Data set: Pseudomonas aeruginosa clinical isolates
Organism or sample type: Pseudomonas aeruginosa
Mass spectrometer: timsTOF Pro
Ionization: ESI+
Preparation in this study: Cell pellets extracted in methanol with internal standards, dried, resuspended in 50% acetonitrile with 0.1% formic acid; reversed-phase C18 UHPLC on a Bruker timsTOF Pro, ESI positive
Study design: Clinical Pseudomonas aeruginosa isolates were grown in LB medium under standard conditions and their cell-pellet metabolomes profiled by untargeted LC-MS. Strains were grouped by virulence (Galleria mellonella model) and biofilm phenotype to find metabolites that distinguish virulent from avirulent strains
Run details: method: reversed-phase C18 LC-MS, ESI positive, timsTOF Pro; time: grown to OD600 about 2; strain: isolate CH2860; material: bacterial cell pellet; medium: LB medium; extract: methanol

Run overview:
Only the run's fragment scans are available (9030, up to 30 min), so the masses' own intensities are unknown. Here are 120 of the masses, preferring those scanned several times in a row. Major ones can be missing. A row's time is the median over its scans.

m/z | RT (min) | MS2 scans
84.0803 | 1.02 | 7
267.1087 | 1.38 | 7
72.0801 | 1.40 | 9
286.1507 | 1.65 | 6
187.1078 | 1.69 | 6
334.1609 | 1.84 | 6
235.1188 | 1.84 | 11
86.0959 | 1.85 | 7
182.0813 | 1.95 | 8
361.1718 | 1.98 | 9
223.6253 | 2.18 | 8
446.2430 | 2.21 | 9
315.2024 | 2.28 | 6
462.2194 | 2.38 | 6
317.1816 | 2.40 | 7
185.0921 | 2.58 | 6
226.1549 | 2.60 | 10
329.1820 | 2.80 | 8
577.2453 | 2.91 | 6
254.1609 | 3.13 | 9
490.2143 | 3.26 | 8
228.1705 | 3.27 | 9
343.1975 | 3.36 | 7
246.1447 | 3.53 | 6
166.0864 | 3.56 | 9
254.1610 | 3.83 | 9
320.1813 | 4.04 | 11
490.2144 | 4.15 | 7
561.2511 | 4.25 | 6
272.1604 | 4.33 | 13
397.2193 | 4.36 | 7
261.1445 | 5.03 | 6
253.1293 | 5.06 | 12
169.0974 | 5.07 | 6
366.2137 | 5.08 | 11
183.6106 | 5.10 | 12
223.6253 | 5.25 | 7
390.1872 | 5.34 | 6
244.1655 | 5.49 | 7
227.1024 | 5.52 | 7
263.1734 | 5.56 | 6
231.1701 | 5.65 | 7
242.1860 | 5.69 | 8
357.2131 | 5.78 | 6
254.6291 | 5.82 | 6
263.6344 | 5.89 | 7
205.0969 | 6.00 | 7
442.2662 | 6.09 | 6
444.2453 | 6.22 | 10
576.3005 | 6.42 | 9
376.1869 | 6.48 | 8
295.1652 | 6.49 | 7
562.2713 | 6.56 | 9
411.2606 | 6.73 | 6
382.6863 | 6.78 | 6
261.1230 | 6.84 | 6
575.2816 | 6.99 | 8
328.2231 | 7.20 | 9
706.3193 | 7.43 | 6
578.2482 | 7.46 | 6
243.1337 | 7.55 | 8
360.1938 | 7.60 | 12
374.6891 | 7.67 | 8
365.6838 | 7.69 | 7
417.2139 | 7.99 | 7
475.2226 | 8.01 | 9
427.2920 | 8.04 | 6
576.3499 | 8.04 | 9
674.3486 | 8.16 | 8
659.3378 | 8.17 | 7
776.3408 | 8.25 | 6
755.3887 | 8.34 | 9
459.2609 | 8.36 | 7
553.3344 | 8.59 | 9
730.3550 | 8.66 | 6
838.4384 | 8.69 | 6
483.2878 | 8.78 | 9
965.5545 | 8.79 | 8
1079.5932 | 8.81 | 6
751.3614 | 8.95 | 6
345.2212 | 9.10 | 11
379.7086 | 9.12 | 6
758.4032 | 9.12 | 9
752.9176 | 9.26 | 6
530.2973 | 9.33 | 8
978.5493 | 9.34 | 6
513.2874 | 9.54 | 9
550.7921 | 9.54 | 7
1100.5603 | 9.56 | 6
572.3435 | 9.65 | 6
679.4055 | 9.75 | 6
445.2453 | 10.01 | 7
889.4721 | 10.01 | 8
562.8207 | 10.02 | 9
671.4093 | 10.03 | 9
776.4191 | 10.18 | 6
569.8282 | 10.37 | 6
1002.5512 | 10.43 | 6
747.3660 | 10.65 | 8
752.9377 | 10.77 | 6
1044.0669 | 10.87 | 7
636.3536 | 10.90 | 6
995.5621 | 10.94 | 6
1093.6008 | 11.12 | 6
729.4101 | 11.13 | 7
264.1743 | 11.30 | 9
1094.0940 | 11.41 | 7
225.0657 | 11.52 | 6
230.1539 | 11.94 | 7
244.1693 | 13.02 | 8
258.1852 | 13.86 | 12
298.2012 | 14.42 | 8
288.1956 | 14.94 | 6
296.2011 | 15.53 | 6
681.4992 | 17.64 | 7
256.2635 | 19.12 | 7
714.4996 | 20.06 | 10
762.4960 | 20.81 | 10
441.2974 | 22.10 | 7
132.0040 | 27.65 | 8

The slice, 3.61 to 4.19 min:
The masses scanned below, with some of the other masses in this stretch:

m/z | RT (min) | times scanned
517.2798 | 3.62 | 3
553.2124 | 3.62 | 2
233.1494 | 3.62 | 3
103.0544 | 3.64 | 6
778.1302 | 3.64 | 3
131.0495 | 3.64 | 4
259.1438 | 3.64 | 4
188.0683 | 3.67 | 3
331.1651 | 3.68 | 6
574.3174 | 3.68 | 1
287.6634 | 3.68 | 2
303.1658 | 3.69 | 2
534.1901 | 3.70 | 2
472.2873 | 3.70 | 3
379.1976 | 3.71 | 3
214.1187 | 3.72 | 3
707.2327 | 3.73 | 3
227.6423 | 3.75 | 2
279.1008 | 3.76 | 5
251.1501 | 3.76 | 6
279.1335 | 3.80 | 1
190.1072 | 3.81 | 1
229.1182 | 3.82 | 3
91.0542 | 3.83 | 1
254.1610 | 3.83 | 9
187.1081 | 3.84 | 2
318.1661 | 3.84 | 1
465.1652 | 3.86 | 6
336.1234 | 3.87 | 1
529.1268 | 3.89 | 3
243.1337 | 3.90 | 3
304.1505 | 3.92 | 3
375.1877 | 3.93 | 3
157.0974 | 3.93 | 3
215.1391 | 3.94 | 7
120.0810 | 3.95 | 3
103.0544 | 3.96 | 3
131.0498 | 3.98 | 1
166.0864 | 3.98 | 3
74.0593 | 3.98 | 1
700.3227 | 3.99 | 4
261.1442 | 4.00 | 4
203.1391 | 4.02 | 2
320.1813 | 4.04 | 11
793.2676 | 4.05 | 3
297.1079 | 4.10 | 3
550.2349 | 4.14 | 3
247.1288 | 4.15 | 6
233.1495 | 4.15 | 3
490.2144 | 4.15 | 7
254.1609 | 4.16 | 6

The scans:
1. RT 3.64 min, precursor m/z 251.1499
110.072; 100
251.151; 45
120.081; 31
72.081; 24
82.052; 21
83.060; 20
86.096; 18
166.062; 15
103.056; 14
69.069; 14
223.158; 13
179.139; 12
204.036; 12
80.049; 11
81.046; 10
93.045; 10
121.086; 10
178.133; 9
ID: Likely formula C12H18N4O2 ([M+H]+, ion C12H19N4O2+). Class: Carboxylic acids and derivatives.
Candidates for C12H18N4O2 [M+H]+, with the chance of each: 0.38 Cyclo(histidyl-leucyl), CC(C)CC1NC(=O)C(Cc2cnc[nH]2)NC1=O; 0.04 CCC(C)C1NC(=O)C(Cc2cnc[nH]2)NC1=O (in silico); 0.58 something else
Annotated peaks: 251.151 = C12H19N4O2+ (precursor); 166.062 = C7H8N3O2+ loss of C5H11N; 120.081 = C8H10N+; 110.072 = C5H8N3+; 93.045 = C5H5N2+; 86.096 = C5H12N+; 83.060 = C4H7N2+; 81.046 = C4H5N2+; 80.049 = C5H6N+; 72.081 = C4H10N+; 69.069 = C5H9+

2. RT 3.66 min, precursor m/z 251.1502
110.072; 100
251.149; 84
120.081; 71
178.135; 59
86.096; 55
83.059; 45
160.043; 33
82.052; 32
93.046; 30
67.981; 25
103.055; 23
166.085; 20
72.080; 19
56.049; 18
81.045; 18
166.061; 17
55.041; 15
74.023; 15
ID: Likely formula C12H18N4O2 ([M+H]+, ion C12H19N4O2+). Class: Carboxylic acids and derivatives.
Annotated peaks: 251.149 = C12H19N4O2+ (precursor); 178.135 = C10H16N3+ loss of C2H3NO2; 166.061 = C7H8N3O2+ loss of C5H11N; 120.081 = C8H10N+; 110.072 = C5H8N3+; 103.055 = C8H7+; 86.096 = C5H12N+; 81.045 = C4H5N2+; 74.023 = C2H4NO2+; 56.049 = C3H6N+

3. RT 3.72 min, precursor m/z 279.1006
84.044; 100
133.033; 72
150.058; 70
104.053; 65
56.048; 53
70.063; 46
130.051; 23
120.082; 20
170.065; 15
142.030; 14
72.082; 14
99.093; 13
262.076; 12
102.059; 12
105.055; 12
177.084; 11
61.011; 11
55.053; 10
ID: Likely gamma-Glutamylmethionine, CSCCC(NC(=O)CCC(N)C(=O)O)C(=O)O or a close isomer (C10H18N2O5S, [M+H]+). Class: Carboxylic acids and derivatives. This scan alone may not settle the call.
Candidates for C10H18N2O5S [M+H]+, with the chance of each: 0.47 gamma-Glutamylmethionine, CSCCC(NC(=O)CCC(N)C(=O)O)C(=O)O; 0.03 Met-Glu, CSCCC(N)C(=O)NC(CCC(=O)O)C(=O)O; 0.50 something else
Annotated peaks: 262.076 = C10H16NO5S+ loss of NH3; 150.058 = C5H12NO2S+; 133.033 = C5H9O2S+; 120.082 = C8H10N+; 104.053 = C4H10NS+; 99.093 = C5H11N2+; 84.044 = C4H6NO+; 72.082 = C4H10N+; 61.011 = C2H5S+

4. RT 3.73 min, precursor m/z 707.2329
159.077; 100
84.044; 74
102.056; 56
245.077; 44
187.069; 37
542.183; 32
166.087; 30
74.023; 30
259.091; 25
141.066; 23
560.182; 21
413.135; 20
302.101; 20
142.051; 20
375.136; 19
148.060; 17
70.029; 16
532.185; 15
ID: Fragments with one fitting formula: 142.051 C6H8NO3+, 141.066 C6H9N2O2+, 102.056 C4H8NO2+, 84.044 C4H6NO+, 70.029 C3H4NO+. Commonly read as 84.044 (glutamate or glutamine fragment), though other structures fit. Formula: undetermined. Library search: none.

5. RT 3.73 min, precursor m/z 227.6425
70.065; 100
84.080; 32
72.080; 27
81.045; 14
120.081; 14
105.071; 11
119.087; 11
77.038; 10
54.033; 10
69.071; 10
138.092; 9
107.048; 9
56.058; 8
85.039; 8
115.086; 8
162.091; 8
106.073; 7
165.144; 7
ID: Formula: undetermined. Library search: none.

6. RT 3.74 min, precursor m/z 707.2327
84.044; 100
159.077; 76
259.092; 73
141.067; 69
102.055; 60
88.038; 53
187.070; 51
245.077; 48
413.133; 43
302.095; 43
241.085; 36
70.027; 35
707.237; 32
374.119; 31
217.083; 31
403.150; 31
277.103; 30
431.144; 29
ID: Tentative composition C33H36ClN8O8+.
Annotated peaks: 707.237 = C33H36ClN8O8+ (precursor); 302.095 = C17H17ClNO2+; 159.077 = C6H11N2O3+; 141.067 = C6H9N2O2+; 102.055 = C4H8NO2+; 84.044 = C4H6NO+

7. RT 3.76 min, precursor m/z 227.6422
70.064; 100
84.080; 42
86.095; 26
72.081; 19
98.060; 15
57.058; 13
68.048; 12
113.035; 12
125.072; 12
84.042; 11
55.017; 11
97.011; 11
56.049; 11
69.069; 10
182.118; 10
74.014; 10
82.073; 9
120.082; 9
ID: Formula: undetermined. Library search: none.

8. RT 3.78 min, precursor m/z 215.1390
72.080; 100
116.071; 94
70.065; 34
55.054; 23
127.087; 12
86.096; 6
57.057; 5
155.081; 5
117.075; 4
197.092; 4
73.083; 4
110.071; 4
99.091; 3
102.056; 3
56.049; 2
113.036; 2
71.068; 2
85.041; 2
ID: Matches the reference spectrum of Valylproline. Formula C10H18N2O3, ion [M+H]+, structure CC(C)C(N)C(=O)N1CCCC1C(=O)O. Class: Organic acids and derivatives / Carboxylic acids and derivatives.
Annotated peaks: 127.087 = C6H11N2O+ loss of C4H8O2; 116.071 = C5H10NO2+ (*N1CCCC1C(=O)O); 86.096 = C5H12N+; 72.080 = C4H10N+ valine immonium; 70.065 = C4H8N+ pyrrolinium (proline/pyrrolidine immonium); 55.054 = C4H7+

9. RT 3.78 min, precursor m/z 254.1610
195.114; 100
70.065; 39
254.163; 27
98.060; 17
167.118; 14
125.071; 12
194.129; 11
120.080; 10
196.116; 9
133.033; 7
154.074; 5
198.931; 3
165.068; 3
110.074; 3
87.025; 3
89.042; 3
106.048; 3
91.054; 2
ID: [M+H]+ of C11H19N5O2; a weak lead is Verpacamide A, NC(N)=NCCCC1NC(=O)C2CCCN2C1=O or something close to it. Class: Carboxylic acids and derivatives.
Annotated peaks: 254.163 = C11H20N5O2+ (precursor); 195.114 = C10H15N2O2+ loss of CH5N3; 194.129 = C10H16N3O+ loss of CH4N2O; 167.118 = C9H15N2O+ loss of C2H5N3O; 125.071 = C6H9N2O+; 120.080 = C8H10N+; 98.060 = C5H8NO+; 70.065 = C4H8N+

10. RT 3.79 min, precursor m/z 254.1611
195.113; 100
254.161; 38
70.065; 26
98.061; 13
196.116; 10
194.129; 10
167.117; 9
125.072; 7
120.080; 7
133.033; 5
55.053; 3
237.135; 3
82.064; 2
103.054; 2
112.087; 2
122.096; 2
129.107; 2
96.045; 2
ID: [M+H]+ of C11H19N5O2; a weak lead is Verpacamide A, NC(N)=NCCCC1NC(=O)C2CCCN2C1=O or something close to it. Class: Carboxylic acids and derivatives.
Annotated peaks: 254.161 = C11H20N5O2+ (precursor); 195.113 = C10H15N2O2+ loss of CH5N3; 194.129 = C10H16N3O+ loss of CH4N2O; 120.080 = C8H10N+; 98.061 = C5H8NO+; 70.065 = C4H8N+

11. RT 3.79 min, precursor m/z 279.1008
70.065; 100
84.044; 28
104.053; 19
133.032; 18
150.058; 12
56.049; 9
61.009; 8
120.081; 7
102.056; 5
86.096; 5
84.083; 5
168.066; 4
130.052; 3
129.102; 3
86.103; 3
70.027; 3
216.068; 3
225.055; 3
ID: C10H18N2O5S, seen as [M+H]+; assigned to gamma-Glutamylmethionine, CSCCC(NC(=O)CCC(N)C(=O)O)C(=O)O. Class: Carboxylic acids and derivatives.
Candidates for C10H18N2O5S [M+H]+, with the chance of each: 0.92 gamma-Glutamylmethionine, CSCCC(NC(=O)CCC(N)C(=O)O)C(=O)O; 0.08 something else
Annotated peaks: 150.058 = C5H12NO2S+ (*NC(CCSC)C(=O)O); 133.032 = C5H9O2S+ (*C(CCSC)C(=O)O); 120.081 = C8H10N+; 104.053 = C4H10NS+; 86.096 = C5H12N+; 84.044 = C4H6NO+; 70.065 = C4H8N+; 56.049 = C3H6N+

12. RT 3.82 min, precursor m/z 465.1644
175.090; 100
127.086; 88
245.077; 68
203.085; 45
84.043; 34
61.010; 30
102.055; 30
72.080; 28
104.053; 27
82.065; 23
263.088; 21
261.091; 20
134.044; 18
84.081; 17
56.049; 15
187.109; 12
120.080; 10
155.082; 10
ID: Likely formula C17H28N4O9S ([M+H]+, ion C17H29N4O9S+). Class: Polypeptides.
Candidates for C17H28N4O9S [M+H]+, with the chance of each: 0.18 CSCCC(NC(=O)C(C)N)C(=O)NC(CCC(=O)O)C(=O)NC(CC(=O)O)C(=O)O (in silico); 0.82 something else
Annotated peaks: 263.088 = C9H15N2O7+; 261.091 = C10H17N2O4S+; 245.077 = C9H13N2O6+; 175.090 = C7H15N2OS+; 155.082 = C7H11N2O2+; 134.044 = C4H8NO4+; 127.086 = C6H11N2O+; 120.080 = C8H10N+; 104.053 = C4H10NS+; 102.055 = C4H8NO2+; 84.081 = C5H10N+; 82.065 = C5H8N+; 72.080 = C4H10N+; 61.010 = C2H5S+; 56.049 = C3H6N+

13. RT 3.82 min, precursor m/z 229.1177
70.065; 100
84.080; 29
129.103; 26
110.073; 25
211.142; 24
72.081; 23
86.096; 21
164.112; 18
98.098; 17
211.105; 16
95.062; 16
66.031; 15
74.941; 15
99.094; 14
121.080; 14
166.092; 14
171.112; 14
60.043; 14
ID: Composition C10H17N2O4+; not identified further.

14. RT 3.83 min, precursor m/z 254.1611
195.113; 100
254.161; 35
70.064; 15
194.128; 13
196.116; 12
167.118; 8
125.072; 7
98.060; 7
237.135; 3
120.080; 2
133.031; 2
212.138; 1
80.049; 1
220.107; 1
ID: [M+H]+ of C11H19N5O2; a weak lead is Verpacamide A, NC(N)=NCCCC1NC(=O)C2CCCN2C1=O or something close to it. Class: Carboxylic acids and derivatives.
Annotated peaks: 254.161 = C11H20N5O2+ (precursor); 195.113 = C10H15N2O2+ loss of CH5N3; 194.128 = C10H16N3O+ loss of CH4N2O; 167.118 = C9H15N2O+ loss of C2H5N3O; 125.072 = C6H9N2O+; 98.060 = C5H8NO+; 70.064 = C4H8N+

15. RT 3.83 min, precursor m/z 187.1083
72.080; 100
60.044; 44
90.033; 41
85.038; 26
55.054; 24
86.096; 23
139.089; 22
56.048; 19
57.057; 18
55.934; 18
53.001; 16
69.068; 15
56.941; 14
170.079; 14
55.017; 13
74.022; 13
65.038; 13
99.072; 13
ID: Tentative composition C8H15N2O3+.
Annotated peaks: 90.033 = C6H4N+; 86.096 = C5H12N+; 72.080 = C4H10N+; 65.038 = C5H5+; 60.044 = C2H6NO+; 55.054 = C4H7+; 55.017 = C3H3O+; 53.001 = C3HO+

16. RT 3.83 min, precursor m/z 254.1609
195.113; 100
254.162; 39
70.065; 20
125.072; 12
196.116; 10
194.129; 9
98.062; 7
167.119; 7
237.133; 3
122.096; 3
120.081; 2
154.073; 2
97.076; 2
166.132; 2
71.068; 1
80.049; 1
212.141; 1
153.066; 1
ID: [M+H]+ of C11H19N5O2; a weak lead is Verpacamide A, NC(N)=NCCCC1NC(=O)C2CCCN2C1=O or something close to it. Class: Carboxylic acids and derivatives.
Annotated peaks: 254.162 = C11H20N5O2+ (precursor); 195.113 = C10H15N2O2+ loss of CH5N3; 194.129 = C10H16N3O+ loss of CH4N2O; 167.119 = C9H15N2O+ loss of C2H5N3O; 125.072 = C6H9N2O+; 70.065 = C4H8N+

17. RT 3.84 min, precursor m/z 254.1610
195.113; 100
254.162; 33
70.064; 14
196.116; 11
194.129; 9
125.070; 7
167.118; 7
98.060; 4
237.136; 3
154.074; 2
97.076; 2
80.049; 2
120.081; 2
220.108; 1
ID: [M+H]+ of C11H19N5O2; a weak lead is Verpacamide A, NC(N)=NCCCC1NC(=O)C2CCCN2C1=O or something close to it. Class: Carboxylic acids and derivatives.
Annotated peaks: 254.162 = C11H20N5O2+ (precursor); 195.113 = C10H15N2O2+ loss of CH5N3; 194.129 = C10H16N3O+ loss of CH4N2O; 167.118 = C9H15N2O+ loss of C2H5N3O; 125.070 = C6H9N2O+; 98.060 = C5H8NO+; 70.064 = C4H8N+

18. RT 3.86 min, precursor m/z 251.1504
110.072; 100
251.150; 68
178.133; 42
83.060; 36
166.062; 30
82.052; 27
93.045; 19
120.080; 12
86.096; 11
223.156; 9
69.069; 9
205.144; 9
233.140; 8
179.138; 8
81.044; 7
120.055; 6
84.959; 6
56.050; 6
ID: Likely formula C12H18N4O2 ([M+H]+, ion C12H19N4O2+). Class: Carboxylic acids and derivatives.
Candidates for C12H18N4O2 [M+H]+, with the chance of each: 0.33 Cyclo(histidyl-leucyl), CC(C)CC1NC(=O)C(Cc2cnc[nH]2)NC1=O; 0.03 3-(1H-imidazol-5-ylmethyl)-6-methyl-1,4-diazonane-2,5-dione, CC1CCCNC(=O)C(Cc2cnc[nH]2)NC1=O; 0.64 something else
Annotated peaks: 251.150 = C12H19N4O2+ (precursor); 233.140 = C12H17N4O+ loss of H2O; 223.156 = C11H19N4O+ loss of CO; 205.144 = C11H17N4+ loss of CH2O2; 166.062 = C7H8N3O2+ loss of C5H11N; 120.080 = C8H10N+; 120.055 = C6H6N3+; 110.072 = C5H8N3+; 93.045 = C5H5N2+; 86.096 = C5H12N+; 83.060 = C4H7N2+; 81.044 = C4H5N2+; 56.050 = C3H6N+

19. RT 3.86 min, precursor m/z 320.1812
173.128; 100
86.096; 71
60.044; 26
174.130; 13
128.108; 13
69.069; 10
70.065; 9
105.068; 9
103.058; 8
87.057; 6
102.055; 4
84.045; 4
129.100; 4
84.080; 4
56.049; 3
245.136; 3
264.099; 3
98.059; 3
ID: Likely formula C13H25N3O6 ([M+H]+, ion C13H26N3O6+). Class: Polypeptides.
Annotated peaks: 173.128 = C8H17N2O2+; 128.108 = C7H14NO+; 102.055 = C4H8NO2+; 86.096 = C5H12N+; 84.045 = C4H6NO+; 70.065 = C4H8N+; 69.069 = C5H9+; 60.044 = C2H6NO+

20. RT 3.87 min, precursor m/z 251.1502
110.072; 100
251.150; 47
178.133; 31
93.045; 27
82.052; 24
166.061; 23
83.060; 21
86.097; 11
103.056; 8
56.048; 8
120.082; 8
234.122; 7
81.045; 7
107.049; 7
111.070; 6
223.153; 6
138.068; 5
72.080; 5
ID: Likely formula C12H18N4O2 ([M+H]+, ion C12H19N4O2+). Class: Carboxylic acids and derivatives.
Candidates for C12H18N4O2 [M+H]+, with the chance of each: 0.22 Cyclo(histidyl-leucyl), CC(C)CC1NC(=O)C(Cc2cnc[nH]2)NC1=O; 0.78 something else
Annotated peaks: 251.150 = C12H19N4O2+ (precursor); 178.133 = C10H16N3+ loss of C2H3NO2; 166.061 = C7H8N3O2+ loss of C5H11N; 110.072 = C5H8N3+; 107.049 = C7H7O+; 93.045 = C5H5N2+; 86.097 = C5H12N+; 83.060 = C4H7N2+; 81.045 = C4H5N2+; 72.080 = C4H10N+

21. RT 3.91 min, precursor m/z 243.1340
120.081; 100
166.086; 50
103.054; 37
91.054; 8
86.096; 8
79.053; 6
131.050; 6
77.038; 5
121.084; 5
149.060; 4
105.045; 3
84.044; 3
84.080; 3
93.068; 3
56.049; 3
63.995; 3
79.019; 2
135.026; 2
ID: Composition C11H19N2O4+; not identified further.
Annotated peaks: 166.086 = C9H12NO2+ loss of C2H7NO2; 149.060 = C9H9O2+; 131.050 = C9H7O+; 120.081 = C8H10N+; 103.054 = C8H7+; 91.054 = C7H7+; 86.096 = C5H12N+; 77.038 = C6H5+

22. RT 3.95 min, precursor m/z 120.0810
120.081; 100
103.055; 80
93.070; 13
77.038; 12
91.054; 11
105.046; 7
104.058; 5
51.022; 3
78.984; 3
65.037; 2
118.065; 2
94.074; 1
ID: Composition C8H10N+; not identified further. Possibly formed in the source.
Annotated peaks: 120.081 = C8H10N+ (precursor); 103.055 = C8H7+ loss of NH3; 93.070 = C7H9+ loss of HCN; 91.054 = C7H7+ loss of CH3N; 77.038 = C6H5+ loss of C2H5N

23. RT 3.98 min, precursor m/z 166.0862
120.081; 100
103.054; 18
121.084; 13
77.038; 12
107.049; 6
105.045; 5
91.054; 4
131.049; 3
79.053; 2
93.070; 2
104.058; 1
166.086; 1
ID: Putatively Phenylalanine (C9H11NO2, [M+H]+): NC(Cc1ccccc1)C(=O)O. Belongs to Organic acids and derivatives / Carboxylic acids and derivatives.
Annotated peaks: 166.086 = C9H12NO2+ (precursor); 120.081 = C8H10N+ loss of CH2O2; 107.049 = C7H7O+ loss of C2H5NO; 103.054 = C8H7+ loss of CH5NO2; 93.070 = C7H9+ loss of C2H3NO2; 91.054 = C7H7+ loss of C2H5NO2; 79.053 = C6H7+ loss of C3H5NO2; 77.038 = C6H5+ loss of C3H7NO2

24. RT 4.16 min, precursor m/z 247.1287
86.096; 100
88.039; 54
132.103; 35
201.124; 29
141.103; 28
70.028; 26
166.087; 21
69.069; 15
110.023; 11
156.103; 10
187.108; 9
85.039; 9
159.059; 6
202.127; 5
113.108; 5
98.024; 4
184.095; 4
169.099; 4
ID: Level 3: C10H18N2O5 | [M+H]+ | aspartylleucine or isomer | CC(C)CC(NC(=O)C(N)CC(=O)O)C(=O)O. (Carboxylic acids and derivatives).
Annotated peaks: 201.124 = C9H17N2O3+ loss of CH2O2; 187.108 = C8H15N2O3+ loss of C2H4O2; 166.087 = C9H12NO2+; 141.103 = C7H13N2O+; 132.103 = C6H14NO2+; 113.108 = C6H13N2+; 110.023 = C5H4NO2+; 98.024 = C4H4NO2+; 88.039 = C3H6NO2+; 86.096 = C5H12N+; 85.039 = C3H5N2O+; 70.028 = C3H4NO+; 69.069 = C5H9+

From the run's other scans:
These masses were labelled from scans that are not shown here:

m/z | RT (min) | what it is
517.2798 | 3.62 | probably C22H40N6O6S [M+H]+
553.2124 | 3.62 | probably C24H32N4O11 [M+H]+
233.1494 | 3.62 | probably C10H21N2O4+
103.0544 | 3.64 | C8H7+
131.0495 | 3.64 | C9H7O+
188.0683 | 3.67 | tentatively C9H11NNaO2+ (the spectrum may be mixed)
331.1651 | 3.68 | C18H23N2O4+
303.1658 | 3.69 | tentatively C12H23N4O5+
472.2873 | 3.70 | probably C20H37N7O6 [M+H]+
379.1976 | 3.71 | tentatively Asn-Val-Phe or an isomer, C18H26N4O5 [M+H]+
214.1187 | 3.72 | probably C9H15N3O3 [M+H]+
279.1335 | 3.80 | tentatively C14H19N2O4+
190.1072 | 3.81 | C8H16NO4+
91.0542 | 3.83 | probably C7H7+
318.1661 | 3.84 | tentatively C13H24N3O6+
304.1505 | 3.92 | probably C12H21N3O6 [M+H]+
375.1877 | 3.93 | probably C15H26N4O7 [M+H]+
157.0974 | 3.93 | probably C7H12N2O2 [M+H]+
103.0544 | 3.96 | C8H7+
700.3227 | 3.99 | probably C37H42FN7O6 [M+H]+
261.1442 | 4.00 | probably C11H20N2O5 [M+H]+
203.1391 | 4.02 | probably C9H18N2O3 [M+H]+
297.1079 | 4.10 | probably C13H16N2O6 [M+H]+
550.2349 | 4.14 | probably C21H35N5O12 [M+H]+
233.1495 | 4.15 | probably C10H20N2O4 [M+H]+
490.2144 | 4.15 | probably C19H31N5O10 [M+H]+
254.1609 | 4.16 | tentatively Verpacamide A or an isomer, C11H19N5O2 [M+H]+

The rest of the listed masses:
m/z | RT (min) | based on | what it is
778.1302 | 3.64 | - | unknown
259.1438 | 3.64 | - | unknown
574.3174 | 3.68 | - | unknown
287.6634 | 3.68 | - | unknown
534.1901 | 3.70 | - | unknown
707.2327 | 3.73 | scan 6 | tentatively C33H36ClN8O8+
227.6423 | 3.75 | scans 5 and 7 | unknown
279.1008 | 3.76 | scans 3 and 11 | likely gamma-Glutamylmethionine or an isomer, C10H18N2O5S [M+H]+
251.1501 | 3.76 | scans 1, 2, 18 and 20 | probably C12H18N4O2 [M+H]+
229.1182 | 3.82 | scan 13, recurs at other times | probably C10H17N2O4+ (perhaps background, or a peak's tail)
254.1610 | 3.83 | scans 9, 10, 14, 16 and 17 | tentatively Verpacamide A or an isomer, C11H19N5O2 [M+H]+
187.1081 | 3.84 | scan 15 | tentatively C8H15N2O3+
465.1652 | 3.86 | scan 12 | probably C17H28N4O9S [M+H]+
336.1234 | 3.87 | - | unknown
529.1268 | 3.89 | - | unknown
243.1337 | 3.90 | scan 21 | C11H19N2O4+
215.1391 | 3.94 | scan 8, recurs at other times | putatively Valylproline, C10H18N2O3 [M+H]+ (perhaps background, or a peak's tail)
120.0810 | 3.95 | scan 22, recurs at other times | C8H10N+ (perhaps background, or a peak's tail)
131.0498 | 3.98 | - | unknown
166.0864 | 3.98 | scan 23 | putatively Phenylalanine, C9H11NO2 [M+H]+
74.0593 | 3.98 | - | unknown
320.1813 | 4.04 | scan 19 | probably C13H25N3O6 [M+H]+
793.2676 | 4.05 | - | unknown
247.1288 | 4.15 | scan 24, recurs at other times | tentatively aspartylleucine or an isomer, C10H18N2O5 [M+H]+ (perhaps background, or a peak's tail)